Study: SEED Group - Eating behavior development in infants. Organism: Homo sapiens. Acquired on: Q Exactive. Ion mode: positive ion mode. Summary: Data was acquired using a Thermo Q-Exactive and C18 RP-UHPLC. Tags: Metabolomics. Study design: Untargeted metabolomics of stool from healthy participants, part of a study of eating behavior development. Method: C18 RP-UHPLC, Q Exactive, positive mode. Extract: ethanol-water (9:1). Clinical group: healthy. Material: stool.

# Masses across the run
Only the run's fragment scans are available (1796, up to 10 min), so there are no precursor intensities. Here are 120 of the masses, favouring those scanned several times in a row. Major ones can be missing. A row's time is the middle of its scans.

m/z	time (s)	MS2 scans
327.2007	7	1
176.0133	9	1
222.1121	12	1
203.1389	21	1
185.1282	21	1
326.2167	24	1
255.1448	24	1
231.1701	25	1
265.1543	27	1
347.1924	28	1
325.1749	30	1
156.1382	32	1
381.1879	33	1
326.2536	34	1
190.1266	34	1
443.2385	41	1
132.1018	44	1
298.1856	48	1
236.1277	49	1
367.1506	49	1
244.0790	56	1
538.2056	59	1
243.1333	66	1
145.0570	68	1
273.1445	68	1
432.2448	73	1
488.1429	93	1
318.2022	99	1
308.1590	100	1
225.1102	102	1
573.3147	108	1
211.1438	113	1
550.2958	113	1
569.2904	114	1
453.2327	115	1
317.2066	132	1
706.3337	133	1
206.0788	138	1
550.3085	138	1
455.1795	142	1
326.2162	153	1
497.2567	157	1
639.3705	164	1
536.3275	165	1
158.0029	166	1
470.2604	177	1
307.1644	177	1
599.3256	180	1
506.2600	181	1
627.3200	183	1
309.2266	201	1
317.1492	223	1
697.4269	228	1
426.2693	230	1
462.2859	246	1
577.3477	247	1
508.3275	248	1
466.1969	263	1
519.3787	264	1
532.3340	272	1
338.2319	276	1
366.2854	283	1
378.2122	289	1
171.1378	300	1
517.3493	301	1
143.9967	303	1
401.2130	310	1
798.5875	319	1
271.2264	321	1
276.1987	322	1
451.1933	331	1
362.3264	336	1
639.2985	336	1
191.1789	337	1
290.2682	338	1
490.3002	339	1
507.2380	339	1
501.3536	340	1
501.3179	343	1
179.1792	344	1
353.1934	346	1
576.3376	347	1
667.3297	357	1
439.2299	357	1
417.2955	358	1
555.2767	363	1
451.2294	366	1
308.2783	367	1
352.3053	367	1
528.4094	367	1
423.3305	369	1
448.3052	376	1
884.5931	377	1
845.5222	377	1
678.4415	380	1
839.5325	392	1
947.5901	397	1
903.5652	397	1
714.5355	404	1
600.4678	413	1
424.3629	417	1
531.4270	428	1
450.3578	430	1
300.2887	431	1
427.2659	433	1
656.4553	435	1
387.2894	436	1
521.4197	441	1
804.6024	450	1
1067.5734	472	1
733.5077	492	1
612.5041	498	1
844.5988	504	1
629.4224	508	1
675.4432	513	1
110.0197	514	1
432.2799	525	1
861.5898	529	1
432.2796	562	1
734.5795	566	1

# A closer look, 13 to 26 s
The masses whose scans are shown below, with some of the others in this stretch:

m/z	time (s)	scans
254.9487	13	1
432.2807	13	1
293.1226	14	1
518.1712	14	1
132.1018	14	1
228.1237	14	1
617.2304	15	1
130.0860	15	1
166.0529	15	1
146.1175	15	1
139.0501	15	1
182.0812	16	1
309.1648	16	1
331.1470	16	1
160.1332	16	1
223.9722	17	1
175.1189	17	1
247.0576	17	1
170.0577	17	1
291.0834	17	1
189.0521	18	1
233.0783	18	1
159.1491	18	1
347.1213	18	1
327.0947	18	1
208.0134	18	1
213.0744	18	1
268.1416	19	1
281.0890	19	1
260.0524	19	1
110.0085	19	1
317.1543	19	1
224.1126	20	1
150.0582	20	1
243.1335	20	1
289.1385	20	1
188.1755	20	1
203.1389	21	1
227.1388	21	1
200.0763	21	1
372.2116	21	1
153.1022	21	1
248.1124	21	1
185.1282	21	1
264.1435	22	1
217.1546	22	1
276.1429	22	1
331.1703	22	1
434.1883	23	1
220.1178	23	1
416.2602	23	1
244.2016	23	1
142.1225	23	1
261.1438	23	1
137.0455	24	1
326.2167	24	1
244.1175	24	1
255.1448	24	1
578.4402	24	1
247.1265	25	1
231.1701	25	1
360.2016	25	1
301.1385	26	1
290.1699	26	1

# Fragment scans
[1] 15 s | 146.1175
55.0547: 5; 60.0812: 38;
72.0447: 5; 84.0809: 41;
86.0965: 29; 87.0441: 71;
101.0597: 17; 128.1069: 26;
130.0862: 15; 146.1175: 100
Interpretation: Fragments: 87.0441 C4H7O2+, 84.0809 C5H10N+. Ion formula C7H16NO2+; adduct and structure open. Confidence 1.00.

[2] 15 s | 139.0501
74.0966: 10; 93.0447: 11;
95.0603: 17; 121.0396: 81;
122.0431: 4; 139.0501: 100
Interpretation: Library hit: Urocanic acid; C6H6N2O2; [M+H]+; O=C(O)C=Cc1c[nH]cn1.

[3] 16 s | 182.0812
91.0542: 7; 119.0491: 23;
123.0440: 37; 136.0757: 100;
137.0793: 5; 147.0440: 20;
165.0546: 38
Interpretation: [M+H]+, C9H11NO3, NC(Cc1ccc(O)cc1)C(=O)O, Tyrosine [level 2]

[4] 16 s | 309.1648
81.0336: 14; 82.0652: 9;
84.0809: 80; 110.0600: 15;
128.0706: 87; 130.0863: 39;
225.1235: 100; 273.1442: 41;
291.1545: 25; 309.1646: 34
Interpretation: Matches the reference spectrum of fructosyl-lysine. Formula C12H24N2O7, ion [M+H]+, structure NC(CCCCNCC(=O)C(O)C(O)C(O)CO)C(=O)O.

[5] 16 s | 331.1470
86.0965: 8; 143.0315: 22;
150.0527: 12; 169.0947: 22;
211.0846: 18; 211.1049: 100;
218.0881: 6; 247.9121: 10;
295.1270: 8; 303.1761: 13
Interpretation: Comes out with scan 4, and the two masses fit one molecule, C12H24N2O7, as [M+H]+ there and [M+Na]+ here. Without that clue: Precursor loses C6H10O5 to 169.0947. Small ions: 86.0965 C5H12N+.

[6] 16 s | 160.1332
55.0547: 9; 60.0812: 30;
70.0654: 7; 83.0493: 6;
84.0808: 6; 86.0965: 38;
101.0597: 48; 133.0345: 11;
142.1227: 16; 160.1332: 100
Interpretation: Fragments: 101.0597 C5H9O2+, 86.0965 C5H12N+, 60.0812 C3H10N+. Ion formula C8H18NO2+; adduct and structure open. Confidence 1.00.

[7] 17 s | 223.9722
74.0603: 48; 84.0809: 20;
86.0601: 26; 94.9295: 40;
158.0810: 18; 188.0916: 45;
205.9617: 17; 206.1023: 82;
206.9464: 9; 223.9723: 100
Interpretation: Precursor loses NH3 to 206.9464, H2O to 205.9617, C5H7NO3 to 94.9295.

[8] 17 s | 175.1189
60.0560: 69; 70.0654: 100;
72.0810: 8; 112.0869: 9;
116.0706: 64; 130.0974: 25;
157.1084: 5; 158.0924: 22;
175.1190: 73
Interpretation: Fragments: 130.0974 C5H12N3O+, 116.0706 C5H10NO2+, 70.0654 C4H8N+. Level 2: Arginine | C6H14N4O2 | [M+H]+ | N=C(N)NCCCC(N)C(=O)O

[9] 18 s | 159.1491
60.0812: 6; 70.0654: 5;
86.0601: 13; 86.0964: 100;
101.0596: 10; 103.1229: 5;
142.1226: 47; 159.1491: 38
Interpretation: C8H18N2O, seen as [M+H]+. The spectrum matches C3:0 Cadaverine, N(CCCCCN)C(=O)CC (MSI level 2).

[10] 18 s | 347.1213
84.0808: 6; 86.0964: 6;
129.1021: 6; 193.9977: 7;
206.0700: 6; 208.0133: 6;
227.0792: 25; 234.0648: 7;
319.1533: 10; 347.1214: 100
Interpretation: Comes out with scan 4, and together they fit one molecule, C12H24N2O7, as [M+H]+ there and [M+K]+ here. [M+K]+ of C12H24N2O7, probably fructosyl-lysine, NC(CCCCNCC(=O)C(O)C(O)C(O)CO)C(=O)O. Another ion of the same compound would help confirm this. Confidence 0.71.

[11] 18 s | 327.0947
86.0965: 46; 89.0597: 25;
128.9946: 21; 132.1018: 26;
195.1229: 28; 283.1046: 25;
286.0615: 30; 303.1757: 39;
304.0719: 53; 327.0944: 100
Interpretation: Precursor loses CO2 to 283.1046. Small ions: 89.0597 C4H9O2+, 86.0965 C5H12N+. Possible markers: 89.0597 (polyethylene glycol unit), 86.0965 (leucine or isoleucine immonium).

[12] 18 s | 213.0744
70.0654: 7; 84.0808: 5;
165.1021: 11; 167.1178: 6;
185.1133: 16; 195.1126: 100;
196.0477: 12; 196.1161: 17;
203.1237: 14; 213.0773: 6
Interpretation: Elutes with scan 8, and together they fit one molecule, C6H14N4O2, as [M+H]+ there and [M+K]+ here. So this ion is probably C6H14KN4O2+.

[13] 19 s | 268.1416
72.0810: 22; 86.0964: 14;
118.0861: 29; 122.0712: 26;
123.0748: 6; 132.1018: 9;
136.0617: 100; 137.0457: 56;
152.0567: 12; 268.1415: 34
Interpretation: Tentative composition C11H18N5O3+. A better scan would help confirm this. Confidence 0.75.

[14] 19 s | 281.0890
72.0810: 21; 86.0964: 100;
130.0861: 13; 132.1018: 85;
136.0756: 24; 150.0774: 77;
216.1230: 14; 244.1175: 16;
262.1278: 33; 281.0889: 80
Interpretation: Small ions: 150.0774 C6H8N5+, 86.0964 C5H12N+, 72.0810 C4H10N+. Possible markers: 86.0964 (leucine or isoleucine immonium).

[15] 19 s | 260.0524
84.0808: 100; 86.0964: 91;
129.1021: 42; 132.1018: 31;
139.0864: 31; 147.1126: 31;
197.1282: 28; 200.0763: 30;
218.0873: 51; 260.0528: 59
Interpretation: Tentative composition C8H15KNO6+. Another ion of the same compound would help confirm this. Confidence 0.59.

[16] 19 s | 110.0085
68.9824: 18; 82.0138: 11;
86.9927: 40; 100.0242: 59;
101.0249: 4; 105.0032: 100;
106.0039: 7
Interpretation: Probably not a sample metabolite as such: magnesium adduct ion, MgC3H4NO2+. Confidence 0.96.

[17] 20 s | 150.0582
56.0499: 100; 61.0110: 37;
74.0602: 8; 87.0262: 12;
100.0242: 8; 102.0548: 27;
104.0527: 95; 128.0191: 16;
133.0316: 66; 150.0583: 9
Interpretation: C5H11NO2S, seen as [M+H]+. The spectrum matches Methionine, CSCCC(N)C(=O)O (MSI level 2).

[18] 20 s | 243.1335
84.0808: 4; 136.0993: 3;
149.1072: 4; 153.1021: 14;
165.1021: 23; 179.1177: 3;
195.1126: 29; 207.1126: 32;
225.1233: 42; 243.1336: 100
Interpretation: Peaks explained: 225.1233 C11H17N2O3+, 207.1126 C11H15N2O2+, 195.1126 C10H15N2O2+, 165.1021 C9H13N2O+. Ion formula C11H19N2O4+; adduct and structure open. Confidence 1.00.

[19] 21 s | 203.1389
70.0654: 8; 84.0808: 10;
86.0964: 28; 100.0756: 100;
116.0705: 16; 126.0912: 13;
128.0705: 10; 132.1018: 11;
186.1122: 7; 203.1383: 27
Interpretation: Ion formula C9H19N2O3+; adduct and structure open. Confidence 0.99.

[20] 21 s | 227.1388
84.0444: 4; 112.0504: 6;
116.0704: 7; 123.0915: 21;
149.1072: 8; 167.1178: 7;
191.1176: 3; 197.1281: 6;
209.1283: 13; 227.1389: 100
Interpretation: Ion formula C11H19N2O3+; adduct and structure open. Confidence 0.98.

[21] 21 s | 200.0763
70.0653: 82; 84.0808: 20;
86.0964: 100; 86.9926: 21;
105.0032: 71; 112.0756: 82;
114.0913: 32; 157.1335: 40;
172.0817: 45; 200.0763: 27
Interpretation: Precursor loses CO to 172.0817.

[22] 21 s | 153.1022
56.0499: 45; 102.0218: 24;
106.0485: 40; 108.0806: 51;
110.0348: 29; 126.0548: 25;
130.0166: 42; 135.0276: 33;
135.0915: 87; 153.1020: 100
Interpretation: Precursor loses H2O to 135.0915, CH3NO to 108.0806. Likely formula C8H12N2O ([M+H]+, ion C8H13N2O+).

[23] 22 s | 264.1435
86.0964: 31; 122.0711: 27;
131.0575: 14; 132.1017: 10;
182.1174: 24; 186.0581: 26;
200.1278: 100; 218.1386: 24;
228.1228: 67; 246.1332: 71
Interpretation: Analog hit: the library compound | CC(C)CC(NC(C=O)C(O)C(O)C(O)CO)C(=O)O | [M+H]+ | delta -30.0106 | -CH2O. That gives C11H21NO6 ([M+H]+). Treat the relationship as a lead only.

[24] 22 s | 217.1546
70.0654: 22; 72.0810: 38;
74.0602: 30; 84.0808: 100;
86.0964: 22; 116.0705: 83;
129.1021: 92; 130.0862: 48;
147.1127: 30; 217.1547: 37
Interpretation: Formula C10H20N2O3, ion [M+H]+. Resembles Lys-C4:0 (CCCC(=O)NC(CCCCN)C(=O)O) but not peak for peak; possibly an isomer.

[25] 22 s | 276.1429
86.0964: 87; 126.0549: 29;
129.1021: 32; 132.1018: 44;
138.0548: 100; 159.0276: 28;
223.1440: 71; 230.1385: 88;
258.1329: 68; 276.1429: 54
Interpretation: Precursor loses H2O to 258.1329, CH2O2 to 230.1385. Tentative composition C12H22NO6+. A better scan would help confirm this. Confidence 0.90.
Candidates for C12H23NO7 [M+H-H2O]+, with the chance of each: CC(C)CC(NCC(=O)C(O)C(O)C(O)CO)C(=O)O (12%); other (88%)

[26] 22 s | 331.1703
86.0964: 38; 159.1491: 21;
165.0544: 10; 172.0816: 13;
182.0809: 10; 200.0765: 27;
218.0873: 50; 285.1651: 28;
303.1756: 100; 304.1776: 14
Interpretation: Precursor loses CO to 303.1756, CH2O2 to 285.1651. Small ions: 159.1491 C8H19N2O+, 86.0964 C5H12N+. Possible markers: 86.0964 (leucine or isoleucine immonium).

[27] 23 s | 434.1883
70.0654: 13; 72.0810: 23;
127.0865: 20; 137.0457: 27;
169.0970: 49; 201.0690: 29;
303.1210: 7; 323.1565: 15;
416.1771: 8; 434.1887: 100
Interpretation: Precursor loses H2O to 416.1771. Peaks explained: 169.0970 C8H13N2O2+, 127.0865 C6H11N2O+, 72.0810 C4H10N+. Likely formula C17H31N5O4S2 ([M+H]+, ion C17H32N5O4S2+). Confidence 0.85. Likely class: Carboxylic acids and derivatives.

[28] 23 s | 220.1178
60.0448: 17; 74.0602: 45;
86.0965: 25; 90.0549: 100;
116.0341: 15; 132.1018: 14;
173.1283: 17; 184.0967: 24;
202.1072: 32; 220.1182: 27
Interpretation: The precursor loses H2O (water) to 202.1072, H4O2 (two waters) to 184.0967. Level 3: C9H17NO5 | [M+H]+ | pantothenic acid or isomer | CC(C)(CO)C(O)C(=O)NCCC(=O)O

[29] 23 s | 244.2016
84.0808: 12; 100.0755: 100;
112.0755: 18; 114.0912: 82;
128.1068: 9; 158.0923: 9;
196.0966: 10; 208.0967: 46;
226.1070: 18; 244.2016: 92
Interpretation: Ion formula C12H26N3O2+; adduct and structure open. Confidence 1.00.

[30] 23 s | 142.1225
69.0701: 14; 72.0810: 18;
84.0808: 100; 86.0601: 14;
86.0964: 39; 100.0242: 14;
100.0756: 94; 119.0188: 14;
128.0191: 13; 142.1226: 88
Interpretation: Precursor loses C3H6 to 100.0756, C4H8 to 86.0601. Tentative composition C8H16NO+. Confidence 0.83.

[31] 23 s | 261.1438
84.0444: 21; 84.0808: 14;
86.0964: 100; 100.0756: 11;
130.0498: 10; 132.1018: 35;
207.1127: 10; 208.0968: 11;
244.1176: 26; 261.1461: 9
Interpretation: Neutral losses: H3N (ammonia) to 244.1176, C5H7NO3 (pyroglutamic acid) to 132.1018. Diagnostic: 86.0964 leucine/isoleucine immonium. Level 3: C11H20N2O5 | [M+H]+ | gamma-Glutamylleucine or isomer | CC(C)CC(NC(=O)CCC(N)C(=O)O)C(=O)O

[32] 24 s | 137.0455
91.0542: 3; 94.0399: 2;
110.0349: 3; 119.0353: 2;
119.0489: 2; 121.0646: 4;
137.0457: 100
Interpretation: Precursor loses H2O to 119.0353, HCN to 110.0349, HNCO to 94.0399. Ion formula C5H5N4O+; adduct and structure open.

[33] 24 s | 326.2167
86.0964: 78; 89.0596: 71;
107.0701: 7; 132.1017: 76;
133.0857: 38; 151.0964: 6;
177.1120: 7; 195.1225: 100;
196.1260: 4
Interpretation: Tentative composition C14H32NO7+. Another ion of the same compound would help confirm this. Confidence 0.89.

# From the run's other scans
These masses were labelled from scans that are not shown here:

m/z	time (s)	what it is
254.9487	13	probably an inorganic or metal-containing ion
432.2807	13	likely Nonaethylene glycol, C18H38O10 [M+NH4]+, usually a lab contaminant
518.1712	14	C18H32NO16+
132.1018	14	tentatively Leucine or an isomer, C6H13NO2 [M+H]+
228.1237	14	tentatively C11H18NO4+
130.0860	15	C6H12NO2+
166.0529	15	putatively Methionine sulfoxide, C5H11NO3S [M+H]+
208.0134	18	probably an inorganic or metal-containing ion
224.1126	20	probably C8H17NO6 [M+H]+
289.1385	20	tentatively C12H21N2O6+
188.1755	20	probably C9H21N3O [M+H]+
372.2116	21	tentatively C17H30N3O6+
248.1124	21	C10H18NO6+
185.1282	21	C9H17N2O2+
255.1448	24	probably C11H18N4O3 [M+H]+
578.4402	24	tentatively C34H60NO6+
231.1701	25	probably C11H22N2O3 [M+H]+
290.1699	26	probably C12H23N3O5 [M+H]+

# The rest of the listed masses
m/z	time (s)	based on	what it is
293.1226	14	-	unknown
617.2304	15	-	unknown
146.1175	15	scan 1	C7H16NO2+
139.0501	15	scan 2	putatively Urocanic acid, C6H6N2O2 [M+H]+
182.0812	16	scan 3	putatively Tyrosine, C9H11NO3 [M+H]+
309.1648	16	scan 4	putatively fructosyl-lysine, C12H24N2O7 [M+H]+
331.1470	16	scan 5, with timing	probably [M+Na]+ of the molecule that gives 309.1648 (putatively fructosyl-lysine)
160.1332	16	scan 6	C8H18NO2+
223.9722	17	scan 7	unknown
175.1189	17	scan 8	putatively Arginine, C6H14N4O2 [M+H]+
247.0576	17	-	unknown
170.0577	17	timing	probably [M+K]+ of the molecule that gives 132.1018 (tentatively Leucine or an isomer)
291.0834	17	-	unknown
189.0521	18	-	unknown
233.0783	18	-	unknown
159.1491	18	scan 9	putatively C3:0 Cadaverine, C8H18N2O [M+H]+
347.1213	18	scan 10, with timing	probably [M+K]+ of the molecule that gives 309.1648 (putatively fructosyl-lysine)
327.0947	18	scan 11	unknown
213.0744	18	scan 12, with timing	probably [M+K]+ of the molecule that gives 175.1189 (putatively Arginine)
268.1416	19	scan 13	tentatively C11H18N5O3+
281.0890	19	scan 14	unknown
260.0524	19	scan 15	tentatively C8H15KNO6+
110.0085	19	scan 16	probably a magnesium adduct ion
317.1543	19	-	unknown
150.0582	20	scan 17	putatively Methionine, C5H11NO2S [M+H]+
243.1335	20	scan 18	C11H19N2O4+
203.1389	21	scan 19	C9H19N2O3+
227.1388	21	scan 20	C11H19N2O3+
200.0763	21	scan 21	unknown
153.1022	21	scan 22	probably C8H12N2O [M+H]+
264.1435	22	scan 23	probably C11H21NO6 [M+H]+
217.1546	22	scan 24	tentatively Lys-C4:0 or an isomer, C10H20N2O3 [M+H]+
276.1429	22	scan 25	tentatively C12H22NO6+
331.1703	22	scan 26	unknown
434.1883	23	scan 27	probably C17H31N5O4S2 [M+H]+
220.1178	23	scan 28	tentatively pantothenic acid or an isomer, C9H17NO5 [M+H]+
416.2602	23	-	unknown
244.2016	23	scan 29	C12H26N3O2+
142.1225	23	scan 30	tentatively C8H16NO+
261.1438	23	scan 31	tentatively gamma-Glutamylleucine or an isomer, C11H20N2O5 [M+H]+
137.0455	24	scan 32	probably C5H5N4O+
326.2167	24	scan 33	tentatively C14H32NO7+
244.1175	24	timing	probably [M+H-NH3]+ of the molecule that gives 261.1438 (tentatively gamma-Glutamylleucine or an isomer)
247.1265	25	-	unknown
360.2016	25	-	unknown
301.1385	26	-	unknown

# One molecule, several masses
- At 14 s, 2 masses probably come from one molecule, tentatively Leucine or an isomer (C6H13NO2): 132.1018 [M+H]+ and 170.0577 [M+K]+.
- At 16 s, 3 masses probably come from one molecule, putatively fructosyl-lysine (C12H24N2O7): 309.1648 [M+H]+, 331.1470 [M+Na]+ and 347.1213 [M+K]+.
- At 17 s, 2 masses probably come from one molecule, putatively Arginine (C6H14N4O2): 175.1189 [M+H]+ and 213.0744 [M+K]+.
- At 23 s, 2 masses probably come from one molecule, tentatively gamma-Glutamylleucine or an isomer (C11H20N2O5): 261.1438 [M+H]+ and 244.1175 [M+H-NH3]+.